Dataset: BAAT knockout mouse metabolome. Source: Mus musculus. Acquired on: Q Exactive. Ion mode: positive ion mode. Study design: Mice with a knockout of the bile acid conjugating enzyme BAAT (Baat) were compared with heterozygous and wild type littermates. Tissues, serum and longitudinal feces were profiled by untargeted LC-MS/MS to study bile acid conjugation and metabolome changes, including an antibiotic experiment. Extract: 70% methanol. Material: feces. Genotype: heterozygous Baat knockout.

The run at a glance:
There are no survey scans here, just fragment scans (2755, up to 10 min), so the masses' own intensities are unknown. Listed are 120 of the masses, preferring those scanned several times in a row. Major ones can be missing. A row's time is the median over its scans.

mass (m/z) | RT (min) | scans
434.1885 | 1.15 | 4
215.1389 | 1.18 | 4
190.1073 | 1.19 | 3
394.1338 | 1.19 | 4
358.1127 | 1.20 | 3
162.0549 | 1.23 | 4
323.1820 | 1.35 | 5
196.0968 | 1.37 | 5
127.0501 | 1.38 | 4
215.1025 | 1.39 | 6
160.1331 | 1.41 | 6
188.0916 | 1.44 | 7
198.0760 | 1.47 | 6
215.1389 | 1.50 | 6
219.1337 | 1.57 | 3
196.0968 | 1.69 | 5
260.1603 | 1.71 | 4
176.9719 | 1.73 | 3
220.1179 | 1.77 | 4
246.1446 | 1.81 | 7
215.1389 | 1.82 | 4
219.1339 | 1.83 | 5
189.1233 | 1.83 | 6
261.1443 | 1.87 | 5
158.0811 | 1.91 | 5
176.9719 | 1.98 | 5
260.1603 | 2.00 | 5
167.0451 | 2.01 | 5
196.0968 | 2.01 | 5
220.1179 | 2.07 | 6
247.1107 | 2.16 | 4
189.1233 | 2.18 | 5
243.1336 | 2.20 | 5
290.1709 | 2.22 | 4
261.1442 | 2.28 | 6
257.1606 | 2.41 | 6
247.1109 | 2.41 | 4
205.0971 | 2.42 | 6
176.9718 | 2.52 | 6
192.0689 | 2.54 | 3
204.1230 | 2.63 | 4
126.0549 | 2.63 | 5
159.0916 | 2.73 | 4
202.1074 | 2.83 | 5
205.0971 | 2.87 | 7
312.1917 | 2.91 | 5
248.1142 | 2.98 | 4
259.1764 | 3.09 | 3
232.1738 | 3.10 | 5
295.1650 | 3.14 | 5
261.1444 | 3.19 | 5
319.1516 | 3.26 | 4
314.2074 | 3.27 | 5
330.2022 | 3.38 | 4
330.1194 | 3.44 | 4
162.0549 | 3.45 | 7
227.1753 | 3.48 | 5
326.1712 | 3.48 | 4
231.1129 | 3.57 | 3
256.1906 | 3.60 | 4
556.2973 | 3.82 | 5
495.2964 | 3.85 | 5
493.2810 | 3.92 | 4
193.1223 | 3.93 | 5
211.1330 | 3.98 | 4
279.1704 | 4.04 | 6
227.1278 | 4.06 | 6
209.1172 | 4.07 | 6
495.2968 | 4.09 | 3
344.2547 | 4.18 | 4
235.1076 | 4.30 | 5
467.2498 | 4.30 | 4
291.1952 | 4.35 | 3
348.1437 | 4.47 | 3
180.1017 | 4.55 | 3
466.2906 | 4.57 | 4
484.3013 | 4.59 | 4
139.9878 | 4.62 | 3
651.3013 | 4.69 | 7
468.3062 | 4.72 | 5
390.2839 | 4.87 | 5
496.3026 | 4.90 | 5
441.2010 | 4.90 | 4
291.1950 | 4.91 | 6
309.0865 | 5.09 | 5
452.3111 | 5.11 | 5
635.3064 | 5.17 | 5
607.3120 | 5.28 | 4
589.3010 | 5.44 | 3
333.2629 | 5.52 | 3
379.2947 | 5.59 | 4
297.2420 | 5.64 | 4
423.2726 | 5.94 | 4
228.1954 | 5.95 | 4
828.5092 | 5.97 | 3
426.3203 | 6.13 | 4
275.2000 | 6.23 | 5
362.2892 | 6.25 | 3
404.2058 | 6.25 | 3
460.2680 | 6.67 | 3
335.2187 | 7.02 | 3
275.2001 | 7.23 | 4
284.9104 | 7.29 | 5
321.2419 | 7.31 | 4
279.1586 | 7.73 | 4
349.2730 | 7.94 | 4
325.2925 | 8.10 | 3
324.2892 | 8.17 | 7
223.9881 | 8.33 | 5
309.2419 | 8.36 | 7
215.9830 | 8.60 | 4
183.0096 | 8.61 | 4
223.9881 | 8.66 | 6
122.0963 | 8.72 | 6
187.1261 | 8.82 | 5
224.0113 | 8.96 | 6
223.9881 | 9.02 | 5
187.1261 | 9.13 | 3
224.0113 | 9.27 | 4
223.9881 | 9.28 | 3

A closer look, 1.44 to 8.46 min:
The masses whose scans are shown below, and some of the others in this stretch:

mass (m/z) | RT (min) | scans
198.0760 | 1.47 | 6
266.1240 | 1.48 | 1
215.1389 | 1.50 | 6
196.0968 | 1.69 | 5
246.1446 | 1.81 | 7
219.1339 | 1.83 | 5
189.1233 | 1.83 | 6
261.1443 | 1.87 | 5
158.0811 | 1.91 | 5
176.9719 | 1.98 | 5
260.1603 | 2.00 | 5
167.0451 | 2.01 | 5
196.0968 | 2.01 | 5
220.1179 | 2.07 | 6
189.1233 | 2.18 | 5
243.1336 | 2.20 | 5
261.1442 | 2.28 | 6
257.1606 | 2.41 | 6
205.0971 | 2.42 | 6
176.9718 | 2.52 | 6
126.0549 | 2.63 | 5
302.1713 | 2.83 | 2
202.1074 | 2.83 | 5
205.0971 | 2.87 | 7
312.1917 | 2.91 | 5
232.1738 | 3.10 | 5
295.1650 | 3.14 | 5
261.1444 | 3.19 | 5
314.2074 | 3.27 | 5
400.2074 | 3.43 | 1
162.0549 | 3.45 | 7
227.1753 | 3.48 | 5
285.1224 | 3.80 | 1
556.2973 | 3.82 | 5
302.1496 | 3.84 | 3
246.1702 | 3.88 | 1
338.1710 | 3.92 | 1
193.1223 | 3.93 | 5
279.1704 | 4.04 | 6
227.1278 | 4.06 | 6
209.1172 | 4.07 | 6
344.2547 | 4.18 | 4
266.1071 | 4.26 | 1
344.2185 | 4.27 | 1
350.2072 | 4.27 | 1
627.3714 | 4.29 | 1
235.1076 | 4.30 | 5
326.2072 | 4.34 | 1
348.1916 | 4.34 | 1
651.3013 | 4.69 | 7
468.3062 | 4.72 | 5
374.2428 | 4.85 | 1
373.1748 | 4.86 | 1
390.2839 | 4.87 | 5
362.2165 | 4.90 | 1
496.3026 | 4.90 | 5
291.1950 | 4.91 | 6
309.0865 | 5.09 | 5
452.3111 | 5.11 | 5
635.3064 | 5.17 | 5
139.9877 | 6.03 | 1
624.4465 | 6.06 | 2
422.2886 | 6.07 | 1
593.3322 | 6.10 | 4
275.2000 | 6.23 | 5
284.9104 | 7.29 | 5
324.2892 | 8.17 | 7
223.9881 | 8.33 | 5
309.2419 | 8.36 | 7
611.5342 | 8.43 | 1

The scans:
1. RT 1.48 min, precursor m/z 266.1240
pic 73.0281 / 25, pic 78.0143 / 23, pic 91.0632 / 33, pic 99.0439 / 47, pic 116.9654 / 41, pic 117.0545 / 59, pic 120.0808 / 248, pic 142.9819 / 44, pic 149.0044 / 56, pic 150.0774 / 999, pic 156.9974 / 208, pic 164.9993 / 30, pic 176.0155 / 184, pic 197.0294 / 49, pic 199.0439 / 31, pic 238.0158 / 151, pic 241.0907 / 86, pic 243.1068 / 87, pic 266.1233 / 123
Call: C11H16N5O3+; most likely C11H15N5O3 as [M+H]+. No structure assigned.
Structure candidates for C11H15N5O3 [M+H]+, most likely first: 18% N6-Methyl-deoxyadenosine, CNc1ncnc2c1ncn2C1CC(O)C(CO)O1; 82% none of these
Peak assignments: m/z 266.1233 C11H16N5O3+ precursor; m/z 150.0774 C6H8N5+; m/z 120.0808 C8H10N+; m/z 117.0545 C5H9O3+; m/z 99.0439 C5H7O2+

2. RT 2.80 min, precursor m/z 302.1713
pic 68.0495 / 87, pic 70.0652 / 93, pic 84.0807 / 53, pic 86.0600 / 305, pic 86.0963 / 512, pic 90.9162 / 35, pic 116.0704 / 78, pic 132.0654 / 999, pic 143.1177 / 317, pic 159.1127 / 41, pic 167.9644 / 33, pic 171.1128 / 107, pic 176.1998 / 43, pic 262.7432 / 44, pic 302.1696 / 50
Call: C13H24N3O5+; most likely C13H23N3O5 as [M+H]+. No structure assigned. Likely class: Carboxylic acids and derivatives.
Structure candidates for C13H23N3O5 [M+H]+, most likely first: 27% CC(C)CC(NC(=O)CN)C(=O)N1CC(O)CC1C(=O)O; 6% CCC(C)C(NC(=O)CN)C(=O)N1CC(O)CC1C(=O)O (in silico); 67% none of these
Peak assignments: m/z 302.1696 C13H24N3O5+ precursor; m/z 171.1128 C8H15N2O2+; m/z 159.1127 C7H15N2O2+; m/z 143.1177 C7H15N2O+; m/z 132.0654 C5H10NO3+; m/z 116.0704 C5H10NO2+; m/z 86.0963 C5H12N+; m/z 86.0600 C4H8NO+; m/z 84.0807 C5H10N+; m/z 70.0652 C4H8N+; m/z 68.0495 C4H6N+

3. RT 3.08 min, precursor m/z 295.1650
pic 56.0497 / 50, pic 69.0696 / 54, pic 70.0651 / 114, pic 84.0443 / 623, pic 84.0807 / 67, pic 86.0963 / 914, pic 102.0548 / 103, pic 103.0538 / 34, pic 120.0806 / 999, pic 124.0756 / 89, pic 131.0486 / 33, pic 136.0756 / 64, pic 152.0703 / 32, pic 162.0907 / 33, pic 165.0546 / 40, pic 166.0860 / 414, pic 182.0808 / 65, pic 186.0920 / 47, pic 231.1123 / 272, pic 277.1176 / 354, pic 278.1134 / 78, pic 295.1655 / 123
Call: C15H23N2O4+; most likely C15H22N2O4 as [M+H]+. No structure assigned. Likely class: Carboxylic acids and derivatives.
Peak assignments: m/z 295.1655 C15H23N2O4+ precursor; m/z 231.1123 C13H15N2O2+; m/z 186.0920 C12H12NO+; m/z 182.0808 C9H12NO3+; m/z 166.0860 C9H12NO2+; m/z 136.0756 C8H10NO+; m/z 124.0756 C7H10NO+; m/z 120.0806 C8H10N+; m/z 102.0548 C4H8NO2+; m/z 86.0963 C5H12N+; m/z 84.0807 C5H10N+; m/z 84.0443 C4H6NO+; m/z 70.0651 C4H8N+; m/z 69.0696 C5H9+; m/z 56.0497 C3H6N+

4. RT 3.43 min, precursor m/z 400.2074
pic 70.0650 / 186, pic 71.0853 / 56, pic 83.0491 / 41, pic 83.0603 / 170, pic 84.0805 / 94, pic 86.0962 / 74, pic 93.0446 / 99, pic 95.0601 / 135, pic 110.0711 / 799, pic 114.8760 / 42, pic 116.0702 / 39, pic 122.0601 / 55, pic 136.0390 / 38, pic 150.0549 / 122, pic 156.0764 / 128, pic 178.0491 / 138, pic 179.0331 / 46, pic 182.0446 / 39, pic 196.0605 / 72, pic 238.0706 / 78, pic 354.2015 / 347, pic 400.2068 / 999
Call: Tentative composition C18H30N3O7+.
Peak assignments: m/z 400.2068 C18H30N3O7+ precursor; m/z 354.2015 C17H28N3O5+ loss of CH2O2; m/z 238.0706 C11H12NO5+; m/z 196.0605 C9H10NO4+; m/z 182.0446 C8H8NO4+; m/z 179.0331 C9H7O4+; m/z 178.0491 C9H8NO3+; m/z 156.0764 C6H10N3O2+; m/z 150.0549 C8H8NO2+; m/z 136.0390 C7H6NO2+; m/z 122.0601 C7H8NO+; m/z 116.0702 C5H10NO2+; m/z 110.0711 C5H8N3+; m/z 95.0601 C5H7N2+; m/z 93.0446 C5H5N2+; m/z 86.0962 C5H12N+; m/z 84.0805 C5H10N+; m/z 83.0603 C4H7N2+; m/z 83.0491 C5H7O+; m/z 71.0853 C5H11+; m/z 70.0650 C4H8N+

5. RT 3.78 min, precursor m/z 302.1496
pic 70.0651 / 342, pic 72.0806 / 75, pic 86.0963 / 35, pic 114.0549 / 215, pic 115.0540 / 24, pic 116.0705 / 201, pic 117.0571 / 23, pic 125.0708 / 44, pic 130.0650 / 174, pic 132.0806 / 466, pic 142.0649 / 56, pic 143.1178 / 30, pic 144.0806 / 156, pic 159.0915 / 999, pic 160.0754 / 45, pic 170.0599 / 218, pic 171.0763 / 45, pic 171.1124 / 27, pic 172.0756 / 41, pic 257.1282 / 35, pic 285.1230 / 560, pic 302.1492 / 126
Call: Level 3: C16H19N3O3 | [M+H]+ | trp-pro or isomer | NC(Cc1c[nH]c2ccccc12)C(=O)N1CCCC1C(=O)O. Compound class: Organic acids and derivatives > Carboxylic acids and derivatives.
Peak assignments: m/z 302.1492 C16H20N3O3+ precursor; m/z 285.1230 C16H17N2O3+ loss of NH3; m/z 257.1282 C15H17N2O2+ loss of CH3NO; m/z 170.0599 C11H8NO+; m/z 159.0915 C10H11N2+; m/z 144.0806 C10H10N+; m/z 132.0806 C9H10N+

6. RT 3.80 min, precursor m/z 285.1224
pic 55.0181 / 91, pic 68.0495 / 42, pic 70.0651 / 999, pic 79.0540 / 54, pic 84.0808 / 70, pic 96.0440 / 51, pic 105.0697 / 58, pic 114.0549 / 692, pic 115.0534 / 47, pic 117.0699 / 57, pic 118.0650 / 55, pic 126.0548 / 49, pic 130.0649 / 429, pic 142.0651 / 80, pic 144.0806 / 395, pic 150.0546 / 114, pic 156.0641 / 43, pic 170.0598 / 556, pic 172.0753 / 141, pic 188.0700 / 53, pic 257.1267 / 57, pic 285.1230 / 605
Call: Elutes with scan 5, and together they fit one molecule, C16H19N3O3, as [M+H]+ there and [M+H-NH3]+ here. The ion is then C16H17N2O3+.
Structure candidates for C16H18N2O4 [M+H-H2O]+, most likely first: 13% O=C(O)C1CCCN1C(=O)C(O)Cc1c[nH]c2ccccc12 (in silico); 87% none of these
Peak assignments: m/z 285.1230 C16H17N2O3+ precursor; m/z 188.0700 C11H10NO2+ loss of C5H7NO; m/z 172.0753 C11H10NO+; m/z 170.0598 C11H8NO+; m/z 150.0546 C8H8NO2+; m/z 144.0806 C10H10N+; m/z 142.0651 C10H8N+; m/z 130.0649 C9H8N+; m/z 126.0548 C6H8NO2+; m/z 118.0650 C8H8N+; m/z 117.0699 C9H9+; m/z 115.0534 C9H7+; m/z 114.0549 C5H8NO2+; m/z 105.0697 C8H9+; m/z 96.0440 C5H6NO+; m/z 84.0808 C5H10N+; m/z 79.0540 C6H7+; m/z 70.0651 C4H8N+; m/z 68.0495 C4H6N+; m/z 55.0181 C3H3O+

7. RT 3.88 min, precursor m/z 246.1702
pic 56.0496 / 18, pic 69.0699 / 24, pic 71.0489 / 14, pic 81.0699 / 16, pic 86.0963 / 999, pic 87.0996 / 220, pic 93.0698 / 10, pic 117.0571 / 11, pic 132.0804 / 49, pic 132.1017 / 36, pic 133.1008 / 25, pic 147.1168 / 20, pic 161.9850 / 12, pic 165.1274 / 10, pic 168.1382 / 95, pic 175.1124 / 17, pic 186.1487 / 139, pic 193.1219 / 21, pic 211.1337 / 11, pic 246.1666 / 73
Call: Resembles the [M+H]+ spectrum of H-Leu-Ile-OH (CCC(C)C(NC(=O)C(N)CC(C)C)C(=O)O, m/z 245.1860); the precursor differs by +O -HN. Likely C12H23NO4, observed as [M+H]+. The scaffold is a hypothesis.
Peak assignments: m/z 186.1487 C10H20NO2+ loss of C2H4O2; m/z 133.1008 C10H13+; m/z 132.1017 C6H14NO2+; m/z 86.0963 C5H12N+; m/z 71.0489 C4H7O+; m/z 69.0699 C5H9+

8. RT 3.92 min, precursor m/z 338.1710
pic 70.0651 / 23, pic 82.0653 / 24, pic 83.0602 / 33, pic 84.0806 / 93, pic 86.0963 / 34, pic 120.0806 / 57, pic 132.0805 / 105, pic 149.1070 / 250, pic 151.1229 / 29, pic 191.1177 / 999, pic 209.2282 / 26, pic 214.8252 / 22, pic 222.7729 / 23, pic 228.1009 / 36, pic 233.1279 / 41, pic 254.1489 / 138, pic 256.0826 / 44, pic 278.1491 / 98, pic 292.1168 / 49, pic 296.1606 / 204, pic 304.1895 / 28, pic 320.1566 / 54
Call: The ion is C16H24N3O5+. Likely class: Carboxylic acids and derivatives.
Peak assignments: m/z 296.1606 C14H22N3O4+ loss of C2H2O; m/z 292.1168 C15H18NO5+ loss of CH6N2; m/z 278.1491 C14H20N3O3+ loss of C2H4O2; m/z 254.1489 C12H20N3O3+ loss of C4H4O2; m/z 233.1279 C13H17N2O2+; m/z 191.1177 C11H15N2O+; m/z 149.1070 C9H13N2+; m/z 132.0805 C9H10N+; m/z 120.0806 C8H10N+; m/z 84.0806 C5H10N+

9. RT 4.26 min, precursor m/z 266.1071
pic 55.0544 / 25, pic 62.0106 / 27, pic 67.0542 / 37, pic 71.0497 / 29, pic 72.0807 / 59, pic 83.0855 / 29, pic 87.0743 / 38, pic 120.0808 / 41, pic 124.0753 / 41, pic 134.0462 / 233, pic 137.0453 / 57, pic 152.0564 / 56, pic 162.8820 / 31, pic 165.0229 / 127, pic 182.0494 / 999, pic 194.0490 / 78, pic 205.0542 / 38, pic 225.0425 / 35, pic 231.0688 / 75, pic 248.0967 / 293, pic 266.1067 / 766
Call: [M+H]+ of C11H15N5OS, probably CSc1nc(NCC=C(C)CO)c2[nH]cnc2n1. Likely class: Imidazopyrimidines.
Structure candidates for C11H15N5OS [M+H]+, most likely first: 78% CSc1nc(NCC=C(C)CO)c2[nH]cnc2n1; 22% none of these
Peak assignments: m/z 266.1067 C11H16N5OS+ precursor; m/z 248.0967 C11H14N5S+ loss of H2O; m/z 231.0688 C11H11N4S+ loss of H2O + NH3; m/z 194.0490 C7H8N5S+ from *CNc1nc(SC)nc2nc[nH]c12; m/z 182.0494 C6H8N5S+ from *Nc1nc(SC)nc2nc[nH]c12; m/z 165.0229 C6H5N4S+ from *c1nc(SC)nc2nc[nH]c12; m/z 152.0564 C5H6N5O+; m/z 137.0453 C5H5N4O+; m/z 134.0462 C5H4N5+; m/z 124.0753 C7H10NO+; m/z 120.0808 C8H10N+; m/z 72.0807 C4H10N+

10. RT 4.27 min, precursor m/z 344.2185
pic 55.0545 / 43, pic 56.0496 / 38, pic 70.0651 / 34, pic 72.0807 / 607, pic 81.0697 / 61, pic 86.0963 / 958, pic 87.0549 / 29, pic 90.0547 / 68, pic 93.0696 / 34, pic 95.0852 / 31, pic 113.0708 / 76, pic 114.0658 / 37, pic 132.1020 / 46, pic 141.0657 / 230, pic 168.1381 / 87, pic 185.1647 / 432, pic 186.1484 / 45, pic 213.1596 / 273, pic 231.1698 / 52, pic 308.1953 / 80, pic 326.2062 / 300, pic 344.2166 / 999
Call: C16H30N3O5+; most likely C16H29N3O5 as [M+H]+. No structure assigned.
Peak assignments: m/z 344.2166 C16H30N3O5+ precursor; m/z 326.2062 C16H28N3O4+ loss of H2O; m/z 308.1953 C16H26N3O3+ loss of 2 H2O; m/z 231.1698 C11H23N2O3+; m/z 213.1596 C11H21N2O2+; m/z 186.1484 C10H20NO2+; m/z 185.1647 C10H21N2O+; m/z 168.1381 C10H18NO+; m/z 141.0657 C6H9N2O2+; m/z 132.1020 C6H14NO2+; m/z 113.0708 C5H9N2O+; m/z 90.0547 C3H8NO2+; m/z 86.0963 C5H12N+; m/z 81.0697 C6H9+; m/z 72.0807 C4H10N+; m/z 55.0545 C4H7+

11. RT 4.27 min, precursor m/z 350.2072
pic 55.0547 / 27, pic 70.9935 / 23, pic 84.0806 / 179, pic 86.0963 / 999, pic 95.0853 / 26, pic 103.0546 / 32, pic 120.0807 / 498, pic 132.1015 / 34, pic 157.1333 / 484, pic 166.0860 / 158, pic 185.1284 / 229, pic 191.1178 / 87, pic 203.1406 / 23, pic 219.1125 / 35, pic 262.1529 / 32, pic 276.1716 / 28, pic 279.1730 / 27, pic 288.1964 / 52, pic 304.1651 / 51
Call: Tentatively Ala-Leu-Phe, CC(C)CC(NC(=O)C(C)N)C(=O)NC(Cc1ccccc1)C(=O)O or a related isomer (C18H27N3O4, [M+H]+). Likely class: Polypeptides.
Structure candidates for C18H27N3O4 [M+H]+, most likely first: 23% Ala-Leu-Phe, CC(C)CC(NC(=O)C(C)N)C(=O)NC(Cc1ccccc1)C(=O)O; 4% Ala-Ile-Phe, CCC(C)C(NC(=O)C(C)N)C(=O)NC(Cc1ccccc1)C(=O)O; 3% Ala-Phe-Leu, CC(C)CC(NC(=O)C(Cc1ccccc1)NC(=O)C(C)N)C(=O)O; 70% none of these
Peak assignments: m/z 304.1651 C16H22N3O3+ loss of C2H6O; m/z 191.1178 C11H15N2O+; m/z 185.1284 C9H17N2O2+; m/z 166.0860 C9H12NO2+; m/z 157.1333 C8H17N2O+; m/z 120.0807 C8H10N+; m/z 86.0963 C5H12N+; m/z 84.0806 C5H10N+

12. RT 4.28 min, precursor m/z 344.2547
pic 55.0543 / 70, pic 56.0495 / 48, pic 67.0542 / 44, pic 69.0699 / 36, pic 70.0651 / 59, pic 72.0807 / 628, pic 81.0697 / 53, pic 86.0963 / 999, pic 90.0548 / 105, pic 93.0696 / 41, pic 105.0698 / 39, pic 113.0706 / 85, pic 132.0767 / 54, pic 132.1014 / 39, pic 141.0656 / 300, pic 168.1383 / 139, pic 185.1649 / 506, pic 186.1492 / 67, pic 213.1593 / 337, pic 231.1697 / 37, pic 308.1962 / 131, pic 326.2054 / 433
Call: C17H34N3O4+; most likely C17H33N3O4 as [M+H]+. No structure assigned. Likely class: Polypeptides.
Peak assignments: m/z 213.1593 C11H21N2O2+; m/z 186.1492 C10H20NO2+; m/z 185.1649 C10H21N2O+; m/z 168.1383 C10H18NO+; m/z 141.0656 C6H9N2O2+; m/z 132.0767 C4H10N3O2+; m/z 113.0706 C5H9N2O+; m/z 93.0696 C7H9+; m/z 90.0548 C3H8NO2+; m/z 86.0963 C5H12N+; m/z 81.0697 C6H9+; m/z 72.0807 C4H10N+; m/z 70.0651 C4H8N+; m/z 67.0542 C5H7+; m/z 56.0495 C3H6N+; m/z 55.0543 C4H7+

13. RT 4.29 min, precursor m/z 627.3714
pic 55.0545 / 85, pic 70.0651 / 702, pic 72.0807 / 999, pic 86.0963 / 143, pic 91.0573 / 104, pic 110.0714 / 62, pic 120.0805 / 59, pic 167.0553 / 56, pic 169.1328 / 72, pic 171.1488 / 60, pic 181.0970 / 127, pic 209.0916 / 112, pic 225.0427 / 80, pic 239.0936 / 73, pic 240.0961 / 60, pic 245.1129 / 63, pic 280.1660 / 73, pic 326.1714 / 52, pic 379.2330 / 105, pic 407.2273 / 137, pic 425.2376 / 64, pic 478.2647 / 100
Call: C29H51N6O9+; most likely C29H50N6O9 as [M+H]+. No structure assigned.
Structure candidates for C29H50N6O9 [M+H]+, most likely first: 12% CC(C)CC(NC(=O)C(C)NC(=O)C(NC(=O)C(NC(=O)C1CCCN1C(=O)C(N)CCC(=O)O)C(C)C)C(C)C)C(=O)O (in silico); 88% none of these
Peak assignments: m/z 478.2647 C23H36N5O6+; m/z 425.2376 C20H33N4O6+; m/z 326.1714 C15H24N3O5+; m/z 280.1660 C14H22N3O3+; m/z 245.1129 C10H17N2O5+; m/z 209.0916 C10H13N2O3+; m/z 181.0970 C9H13N2O2+; m/z 171.1488 C9H19N2O+; m/z 169.1328 C9H17N2O+; m/z 120.0805 C8H10N+; m/z 110.0714 C5H8N3+; m/z 86.0963 C5H12N+; m/z 72.0807 C4H10N+; m/z 70.0651 C4H8N+; m/z 55.0545 C4H7+

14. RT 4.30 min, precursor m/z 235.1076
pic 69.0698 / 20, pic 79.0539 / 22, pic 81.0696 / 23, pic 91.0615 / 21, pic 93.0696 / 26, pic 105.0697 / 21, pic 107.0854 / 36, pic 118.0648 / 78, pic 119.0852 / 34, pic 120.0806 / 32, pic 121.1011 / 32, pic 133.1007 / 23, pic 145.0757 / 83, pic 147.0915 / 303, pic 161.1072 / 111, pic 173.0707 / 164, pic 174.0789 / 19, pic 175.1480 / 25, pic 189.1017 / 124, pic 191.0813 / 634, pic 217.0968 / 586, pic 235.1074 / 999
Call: [M+H]+ of C12H14N2O3; best candidate, uncertain: 4-(2-hydroxyethyl)-6,7-dimethyl-1H-quinoxaline-2,3-dione, Cc1cc2[nH]c(=O)c(=O)n(CCO)c2cc1C.
Structure candidates for C12H14N2O3 [M+H]+, most likely first: 58% 4-(2-hydroxyethyl)-6,7-dimethyl-1H-quinoxaline-2,3-dione, Cc1cc2[nH]c(=O)c(=O)n(CCO)c2cc1C; 42% none of these
Peak assignments: m/z 235.1074 C12H15N2O3+ precursor; m/z 217.0968 C12H13N2O2+ loss of H2O; m/z 191.0813 C10H11N2O2+ loss of C2H4O; m/z 189.1017 C11H13N2O+ loss of CH2O2; m/z 173.0707 C10H9N2O+ loss of C2H6O2; m/z 161.1072 C10H13N2+ loss of C2H2O3; m/z 147.0915 C9H11N2+ loss of C3H4O3; m/z 145.0757 C9H9N2+ loss of C3H6O3; m/z 121.1011 C9H13+; m/z 120.0806 C8H10N+; m/z 119.0852 C9H11+; m/z 118.0648 C8H8N+; m/z 107.0854 C8H11+; m/z 93.0696 C7H9+

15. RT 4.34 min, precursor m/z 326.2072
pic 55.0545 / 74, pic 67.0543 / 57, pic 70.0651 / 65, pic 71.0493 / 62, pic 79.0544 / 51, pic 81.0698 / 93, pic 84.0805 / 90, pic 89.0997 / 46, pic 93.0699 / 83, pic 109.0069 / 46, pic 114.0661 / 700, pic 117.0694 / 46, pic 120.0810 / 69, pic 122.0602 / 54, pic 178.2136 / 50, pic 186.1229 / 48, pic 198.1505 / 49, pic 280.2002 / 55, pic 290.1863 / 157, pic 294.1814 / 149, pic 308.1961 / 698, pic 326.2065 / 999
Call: Comes out with scan 10, and together they fit one molecule, C16H29N3O5, as [M+H]+ there and [M+H-H2O]+ here. The ion is then C16H28N3O4+.
Peak assignments: m/z 326.2065 C16H28N3O4+ precursor; m/z 308.1961 C16H26N3O3+ loss of H2O; m/z 294.1814 C15H24N3O3+ loss of CH4O; m/z 290.1863 C16H24N3O2+ loss of 2 H2O; m/z 186.1229 C8H16N3O2+; m/z 122.0602 C7H8NO+; m/z 120.0810 C8H10N+; m/z 117.0694 C9H9+; m/z 114.0661 C4H8N3O+; m/z 93.0699 C7H9+; m/z 84.0805 C5H10N+; m/z 81.0698 C6H9+; m/z 79.0544 C6H7+; m/z 71.0493 C4H7O+; m/z 70.0651 C4H8N+; m/z 67.0543 C5H7+; m/z 55.0545 C4H7+

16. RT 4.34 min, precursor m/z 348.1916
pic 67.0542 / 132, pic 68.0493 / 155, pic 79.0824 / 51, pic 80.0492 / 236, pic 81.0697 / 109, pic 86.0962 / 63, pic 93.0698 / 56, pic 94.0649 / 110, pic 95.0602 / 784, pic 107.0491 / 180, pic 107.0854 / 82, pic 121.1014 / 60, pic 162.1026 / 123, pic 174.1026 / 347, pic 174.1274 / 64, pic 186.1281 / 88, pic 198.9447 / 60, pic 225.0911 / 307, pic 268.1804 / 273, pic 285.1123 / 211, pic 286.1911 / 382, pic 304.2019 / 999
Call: Tentative composition C18H26N3O4+. Another ion of the same compound would help confirm this.
Peak assignments: m/z 304.2019 C17H26N3O2+ loss of CO2; m/z 286.1911 C17H24N3O+ loss of CH2O3; m/z 268.1804 C17H22N3+ loss of CH4O4; m/z 225.0911 C15H13O2+; m/z 186.1281 C13H16N+; m/z 174.1274 C12H16N+; m/z 174.1026 C10H12N3+; m/z 162.1026 C9H12N3+; m/z 121.1014 C9H13+; m/z 107.0854 C8H11+; m/z 107.0491 C7H7O+; m/z 95.0602 C5H7N2+; m/z 94.0649 C6H8N+; m/z 93.0698 C7H9+; m/z 86.0962 C5H12N+; m/z 81.0697 C6H9+; m/z 80.0492 C5H6N+; m/z 68.0493 C4H6N+; m/z 67.0542 C5H7+

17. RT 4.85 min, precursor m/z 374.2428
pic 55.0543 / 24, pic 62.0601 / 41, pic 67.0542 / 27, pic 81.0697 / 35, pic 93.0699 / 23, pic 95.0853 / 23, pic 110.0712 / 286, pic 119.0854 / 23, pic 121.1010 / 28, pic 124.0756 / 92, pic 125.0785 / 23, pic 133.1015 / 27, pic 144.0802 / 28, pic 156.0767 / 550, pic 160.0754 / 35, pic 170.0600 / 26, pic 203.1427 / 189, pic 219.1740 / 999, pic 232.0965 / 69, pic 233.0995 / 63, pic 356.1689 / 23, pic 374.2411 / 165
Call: C21H32N3O3+; most likely C21H31N3O3 as [M+H]+. No structure assigned. Likely class: Carboxylic acids and derivatives.
Structure candidates for C21H31N3O3 [M+H]+, most likely first: 20% CC(C)(C)c1cc(CNC(Cc2cnc[nH]2)C(=O)O)cc(C(C)(C)C)c1O (in silico); 80% none of these
Peak assignments: m/z 374.2411 C21H32N3O3+ precursor; m/z 232.0965 C13H14NO3+; m/z 219.1740 C15H23O+; m/z 203.1427 C14H19O+; m/z 156.0767 C6H10N3O2+; m/z 124.0756 C7H10NO+; m/z 110.0712 C5H8N3+; m/z 62.0601 C2H8NO+

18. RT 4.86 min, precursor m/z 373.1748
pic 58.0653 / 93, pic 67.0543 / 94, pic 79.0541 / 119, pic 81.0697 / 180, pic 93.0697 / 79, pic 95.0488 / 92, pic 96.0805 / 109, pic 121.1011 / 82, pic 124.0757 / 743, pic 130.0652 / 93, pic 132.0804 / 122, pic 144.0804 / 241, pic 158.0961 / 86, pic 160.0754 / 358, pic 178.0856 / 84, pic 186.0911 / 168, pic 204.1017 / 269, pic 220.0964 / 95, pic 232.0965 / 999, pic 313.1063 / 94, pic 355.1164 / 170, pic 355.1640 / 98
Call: Formula C20H24N2O5 ([M+H]+), rings plus double bonds: 10. No structure assigned.
Peak assignments: m/z 355.1640 C20H23N2O4+ loss of H2O; m/z 313.1063 C18H17O5+ loss of C2H8N2; m/z 232.0965 C13H14NO3+; m/z 220.0964 C12H14NO3+; m/z 204.1017 C12H14NO2+; m/z 186.0911 C12H12NO+; m/z 178.0856 C10H12NO2+; m/z 160.0754 C10H10NO+; m/z 158.0961 C11H12N+; m/z 144.0804 C10H10N+; m/z 132.0804 C9H10N+; m/z 130.0652 C9H8N+; m/z 124.0757 C7H10NO+; m/z 121.1011 C9H13+; m/z 96.0805 C6H10N+; m/z 95.0488 C6H7O+; m/z 93.0697 C7H9+; m/z 81.0697 C6H9+; m/z 79.0541 C6H7+; m/z 67.0543 C5H7+; m/z 58.0653 C3H8N+

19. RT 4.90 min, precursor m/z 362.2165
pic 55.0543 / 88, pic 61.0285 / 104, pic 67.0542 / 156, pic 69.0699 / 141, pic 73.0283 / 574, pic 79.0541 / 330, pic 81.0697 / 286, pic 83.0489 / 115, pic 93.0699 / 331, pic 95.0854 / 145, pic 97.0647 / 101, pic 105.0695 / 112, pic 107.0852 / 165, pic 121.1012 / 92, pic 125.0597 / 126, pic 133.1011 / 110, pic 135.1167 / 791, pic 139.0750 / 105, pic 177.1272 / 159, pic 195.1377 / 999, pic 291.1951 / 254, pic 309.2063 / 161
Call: C17H32NO7+; most likely C17H28O7 as [M+NH4]+. No structure assigned.
Structure candidates for C17H28O7 [M+NH4]+, most likely first: 12% CCC=CCC1C(CC(=O)O)CCC1OC1OCC(O)C(O)C1O (in silico); 88% none of these
Peak assignments: m/z 195.1377 C12H19O2+; m/z 177.1272 C12H17O+; m/z 139.0750 C8H11O2+; m/z 135.1167 C10H15+; m/z 133.1011 C10H13+; m/z 125.0597 C7H9O2+; m/z 121.1012 C9H13+; m/z 107.0852 C8H11+; m/z 105.0695 C8H9+; m/z 97.0647 C6H9O+; m/z 95.0854 C7H11+; m/z 93.0699 C7H9+; m/z 83.0489 C5H7O+; m/z 81.0697 C6H9+; m/z 79.0541 C6H7+; m/z 73.0283 C3H5O2+; m/z 69.0699 C5H9+; m/z 67.0542 C5H7+; m/z 61.0285 C2H5O2+; m/z 55.0543 C4H7+

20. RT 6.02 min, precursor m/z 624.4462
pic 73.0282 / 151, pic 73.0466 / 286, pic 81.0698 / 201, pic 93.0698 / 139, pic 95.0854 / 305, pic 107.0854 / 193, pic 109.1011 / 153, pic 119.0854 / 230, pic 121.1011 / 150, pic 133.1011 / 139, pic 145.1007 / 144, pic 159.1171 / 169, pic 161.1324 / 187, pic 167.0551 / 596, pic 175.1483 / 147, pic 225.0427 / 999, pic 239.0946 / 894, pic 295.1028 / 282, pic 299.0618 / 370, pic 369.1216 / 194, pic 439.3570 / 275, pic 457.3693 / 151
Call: The ion is C35H62NO8+. A better scan would help confirm this.
Peak assignments: m/z 457.3693 C33H47N+•; m/z 239.0946 C15H13NO2+•; m/z 225.0427 C13H7NO3+•; m/z 175.1483 C13H19+; m/z 167.0551 C5H11O6+; m/z 161.1324 C12H17+; m/z 159.1171 C12H15+; m/z 145.1007 C11H13+; m/z 133.1011 C10H13+; m/z 121.1011 C9H13+; m/z 119.0854 C9H11+; m/z 109.1011 C8H13+; m/z 107.0854 C8H11+; m/z 95.0854 C7H11+; m/z 93.0698 C7H9+; m/z 81.0698 C6H9+; m/z 73.0282 C3H5O2+

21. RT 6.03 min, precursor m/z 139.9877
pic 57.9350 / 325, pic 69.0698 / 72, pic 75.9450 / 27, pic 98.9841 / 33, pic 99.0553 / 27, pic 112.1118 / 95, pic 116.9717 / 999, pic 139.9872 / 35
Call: Likely inorganic or metal-containing ion.

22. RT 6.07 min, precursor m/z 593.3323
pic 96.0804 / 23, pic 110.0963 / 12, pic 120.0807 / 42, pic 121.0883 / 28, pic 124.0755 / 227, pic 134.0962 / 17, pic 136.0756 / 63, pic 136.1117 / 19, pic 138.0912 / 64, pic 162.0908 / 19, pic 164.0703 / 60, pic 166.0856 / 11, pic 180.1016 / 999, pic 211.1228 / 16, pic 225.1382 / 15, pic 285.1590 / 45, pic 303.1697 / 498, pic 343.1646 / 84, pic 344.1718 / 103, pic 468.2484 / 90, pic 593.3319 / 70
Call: [M+H]+ of C33H44N4O6, probably Urobilinogen, CCC1=C(C)C(Cc2[nH]c(Cc3[nH]c(CC4NC(=O)C(C)=C4CC)c(C)c3CCC(=O)O)c(CCC(=O)O)c2C)NC1=O. Likely class: Tetrapyrroles and derivatives.
Structure candidates for C33H44N4O6 [M+H]+, most likely first: 71% Urobilinogen, CCC1=C(C)C(Cc2[nH]c(Cc3[nH]c(CC4NC(=O)C(C)=C4CC)c(C)c3CCC(=O)O)c(CCC(=O)O)c2C)NC1=O; 6% CCC1=C(C)C(Cc2[nH]c(Cc3[nH]c(CC4NC(=O)C(CC)=C4C)c(C)c3CCC(=O)O)c(CCC(=O)O)c2C)NC1=O; 23% none of these
Peak assignments: m/z 593.3319 C33H45N4O6+ precursor; m/z 468.2484 C26H34N3O5+; m/z 344.1718 C19H24N2O4+•; m/z 343.1646 C19H23N2O4+; m/z 303.1697 C17H23N2O3+; m/z 285.1590 C17H21N2O2+; m/z 180.1016 C10H14NO2+; m/z 164.0703 C9H10NO2+; m/z 138.0912 C8H12NO+; m/z 136.0756 C8H10NO+; m/z 124.0755 C7H10NO+; m/z 120.0807 C8H10N+

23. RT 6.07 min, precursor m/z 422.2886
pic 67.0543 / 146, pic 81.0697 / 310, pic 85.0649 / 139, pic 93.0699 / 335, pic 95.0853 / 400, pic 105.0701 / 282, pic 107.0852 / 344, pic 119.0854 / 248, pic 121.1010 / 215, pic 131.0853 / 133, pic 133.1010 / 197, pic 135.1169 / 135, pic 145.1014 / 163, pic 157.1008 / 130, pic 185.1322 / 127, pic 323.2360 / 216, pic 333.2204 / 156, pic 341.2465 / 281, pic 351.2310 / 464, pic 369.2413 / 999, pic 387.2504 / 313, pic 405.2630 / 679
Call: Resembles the [M+NH4]+ spectrum of 12-Ketolithocholic acid (CC(CCC(=O)O)C1CCC2C3CCC4CC(O)CCC4(C)C3CC(=O)C12C, m/z 408.3108); the precursor differs by +O -H2. That gives C24H36O5 ([M+NH4]+). Most simply CH2 oxidized to a carbonyl, position undetermined. The scaffold is a hypothesis.
Peak assignments: m/z 405.2630 C24H37O5+ loss of NH3; m/z 369.2413 C24H33O3+ loss of 2 H2O + NH3; m/z 351.2310 C24H31O2+; m/z 323.2360 C23H31O+; m/z 185.1322 C14H17+; m/z 157.1008 C12H13+; m/z 145.1014 C11H13+; m/z 135.1169 C10H15+; m/z 133.1010 C10H13+; m/z 131.0853 C10H11+; m/z 121.1010 C9H13+; m/z 119.0854 C9H11+; m/z 107.0852 C8H11+; m/z 105.0701 C8H9+; m/z 95.0853 C7H11+; m/z 93.0699 C7H9+; m/z 85.0649 C5H9O+; m/z 81.0697 C6H9+; m/z 67.0543 C5H7+

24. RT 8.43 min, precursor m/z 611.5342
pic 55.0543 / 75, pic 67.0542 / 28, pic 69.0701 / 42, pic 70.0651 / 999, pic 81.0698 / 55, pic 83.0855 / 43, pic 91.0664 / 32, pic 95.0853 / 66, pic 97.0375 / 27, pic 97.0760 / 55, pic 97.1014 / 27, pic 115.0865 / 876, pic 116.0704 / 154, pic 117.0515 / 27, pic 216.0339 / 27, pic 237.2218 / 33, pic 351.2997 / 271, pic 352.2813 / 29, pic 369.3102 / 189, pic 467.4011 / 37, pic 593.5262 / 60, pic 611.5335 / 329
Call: C36H71N2O5+; most likely C36H70N2O5 as [M+H]+. No structure assigned. Likely class: Carboxylic acids and derivatives.
Structure candidates for C36H70N2O5 [M+H]+, most likely first: 8% CCCCCCCCCCCCCC(CC(=O)NC(CCCN)C(=O)O)OC(=O)CCCCCCCCCCCC(C)C (in silico); 3% CC(C)CCCCCCCCCCCC(=O)OC(CCCCCCCCCCC(C)C)CC(=O)NC(CCCN)C(=O)O (in silico); 89% none of these
Peak assignments: m/z 611.5335 C36H71N2O5+ precursor; m/z 593.5262 C36H69N2O4+ loss of H2O; m/z 369.3102 C21H41N2O3+; m/z 351.2997 C21H39N2O2+; m/z 116.0704 C5H10NO2+; m/z 115.0865 C5H11N2O+; m/z 97.0760 C5H9N2+; m/z 95.0853 C7H11+; m/z 83.0855 C6H11+; m/z 81.0698 C6H9+; m/z 70.0651 C4H8N+; m/z 69.0701 C5H9+; m/z 55.0543 C4H7+

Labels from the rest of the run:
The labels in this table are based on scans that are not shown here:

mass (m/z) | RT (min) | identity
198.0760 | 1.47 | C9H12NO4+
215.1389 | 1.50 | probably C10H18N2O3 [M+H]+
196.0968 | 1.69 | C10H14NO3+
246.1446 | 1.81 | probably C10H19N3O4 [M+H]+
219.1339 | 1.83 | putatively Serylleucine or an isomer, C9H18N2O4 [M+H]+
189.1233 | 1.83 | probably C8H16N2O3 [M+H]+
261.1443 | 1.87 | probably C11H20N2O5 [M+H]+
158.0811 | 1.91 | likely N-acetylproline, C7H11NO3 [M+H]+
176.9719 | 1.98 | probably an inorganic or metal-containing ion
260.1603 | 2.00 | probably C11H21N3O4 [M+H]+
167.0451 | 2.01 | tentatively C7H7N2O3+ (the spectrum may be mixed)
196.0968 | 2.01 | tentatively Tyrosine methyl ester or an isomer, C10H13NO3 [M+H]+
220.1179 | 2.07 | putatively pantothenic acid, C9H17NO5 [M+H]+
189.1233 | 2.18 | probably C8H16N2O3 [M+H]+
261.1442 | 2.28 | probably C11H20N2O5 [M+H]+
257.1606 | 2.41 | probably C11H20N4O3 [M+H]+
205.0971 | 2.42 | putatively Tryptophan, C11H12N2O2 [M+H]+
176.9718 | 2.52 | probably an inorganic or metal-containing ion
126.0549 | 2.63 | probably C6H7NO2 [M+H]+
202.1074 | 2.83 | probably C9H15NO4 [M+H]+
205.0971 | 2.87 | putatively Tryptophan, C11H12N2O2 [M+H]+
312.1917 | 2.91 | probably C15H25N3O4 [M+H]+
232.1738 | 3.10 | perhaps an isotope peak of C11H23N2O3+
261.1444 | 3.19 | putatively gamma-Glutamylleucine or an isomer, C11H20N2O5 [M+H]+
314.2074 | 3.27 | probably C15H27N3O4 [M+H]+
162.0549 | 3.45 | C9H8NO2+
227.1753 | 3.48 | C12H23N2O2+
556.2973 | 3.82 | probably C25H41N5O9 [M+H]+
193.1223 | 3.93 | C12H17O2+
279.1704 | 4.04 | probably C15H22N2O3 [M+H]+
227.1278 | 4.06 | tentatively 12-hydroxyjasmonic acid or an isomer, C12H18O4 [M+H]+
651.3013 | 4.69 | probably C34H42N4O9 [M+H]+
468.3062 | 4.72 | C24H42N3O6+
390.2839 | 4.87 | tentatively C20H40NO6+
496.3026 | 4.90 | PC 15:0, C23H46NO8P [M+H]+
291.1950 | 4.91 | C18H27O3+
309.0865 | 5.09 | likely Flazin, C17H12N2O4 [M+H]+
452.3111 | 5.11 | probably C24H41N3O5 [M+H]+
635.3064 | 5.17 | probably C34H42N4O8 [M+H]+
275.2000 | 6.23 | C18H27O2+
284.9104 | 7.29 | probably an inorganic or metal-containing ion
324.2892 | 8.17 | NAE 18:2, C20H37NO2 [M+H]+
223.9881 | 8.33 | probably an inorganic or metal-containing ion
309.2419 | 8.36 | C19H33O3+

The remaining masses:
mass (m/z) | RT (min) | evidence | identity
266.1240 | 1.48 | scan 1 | probably C11H15N5O3 [M+H]+
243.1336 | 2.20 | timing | probably [M+H-H2O]+ of the molecule that gives 261.1442 (C11H20N2O5)
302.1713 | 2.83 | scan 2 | probably C13H23N3O5 [M+H]+
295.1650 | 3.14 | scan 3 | probably C15H22N2O4 [M+H]+
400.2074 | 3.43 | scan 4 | tentatively C18H30N3O7+
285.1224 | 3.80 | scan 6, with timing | probably [M+H-NH3]+ of the molecule that gives 302.1496 (tentatively trp-pro or an isomer)
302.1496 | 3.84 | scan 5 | tentatively trp-pro or an isomer, C16H19N3O3 [M+H]+
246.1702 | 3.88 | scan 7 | probably C12H23NO4 [M+H]+
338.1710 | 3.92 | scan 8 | C16H24N3O5+
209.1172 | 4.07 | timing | probably [M+H-H2O]+ of the molecule that gives 227.1278 (tentatively 12-hydroxyjasmonic acid or an isomer)
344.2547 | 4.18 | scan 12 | probably C17H33N3O4 [M+H]+
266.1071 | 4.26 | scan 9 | likely CSc1nc(NCC=C(C)CO)c2[nH]cnc2n1, C11H15N5OS [M+H]+
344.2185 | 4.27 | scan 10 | probably C16H29N3O5 [M+H]+
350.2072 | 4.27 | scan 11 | tentatively Ala-Leu-Phe or an isomer, C18H27N3O4 [M+H]+
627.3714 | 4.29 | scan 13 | probably C29H50N6O9 [M+H]+
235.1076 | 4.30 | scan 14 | tentatively 4-(2-hydroxyethyl)-6,7-dimethyl-1H-quinoxaline-2,3-dione, C12H14N2O3 [M+H]+
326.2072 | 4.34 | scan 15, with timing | probably [M+H-H2O]+ of the molecule that gives 344.2185 (C16H29N3O5)
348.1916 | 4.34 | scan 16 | tentatively C18H26N3O4+
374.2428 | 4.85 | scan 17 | probably C21H31N3O3 [M+H]+
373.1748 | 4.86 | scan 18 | probably C20H24N2O5 [M+H]+
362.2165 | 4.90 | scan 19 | probably C17H28O7 [M+NH4]+
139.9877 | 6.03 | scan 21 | probably an inorganic or metal-containing ion
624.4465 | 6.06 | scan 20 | probably C35H62NO8+
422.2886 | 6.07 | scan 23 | probably C24H36O5 [M+NH4]+
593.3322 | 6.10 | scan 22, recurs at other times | likely Urobilinogen, C33H44N4O6 [M+H]+ (perhaps background, or a peak's tail)
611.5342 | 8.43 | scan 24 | probably C36H70N2O5 [M+H]+

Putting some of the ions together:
- At 2.28 min, 2 masses probably come from one molecule, C11H20N2O5: 261.1442 [M+H]+ and 243.1336 [M+H-H2O]+.
- At 3.84 min, 2 masses probably come from one molecule, tentatively trp-pro or an isomer (C16H19N3O3): 302.1496 [M+H]+ and 285.1224 [M+H-NH3]+.
- At 4.06 min, 2 masses probably come from one molecule, tentatively 12-hydroxyjasmonic acid or an isomer (C12H18O4): 227.1278 [M+H]+ and 209.1172 [M+H-H2O]+.
- At 4.27 min, 2 masses probably come from one molecule, C16H29N3O5: 344.2185 [M+H]+ and 326.2072 [M+H-H2O]+.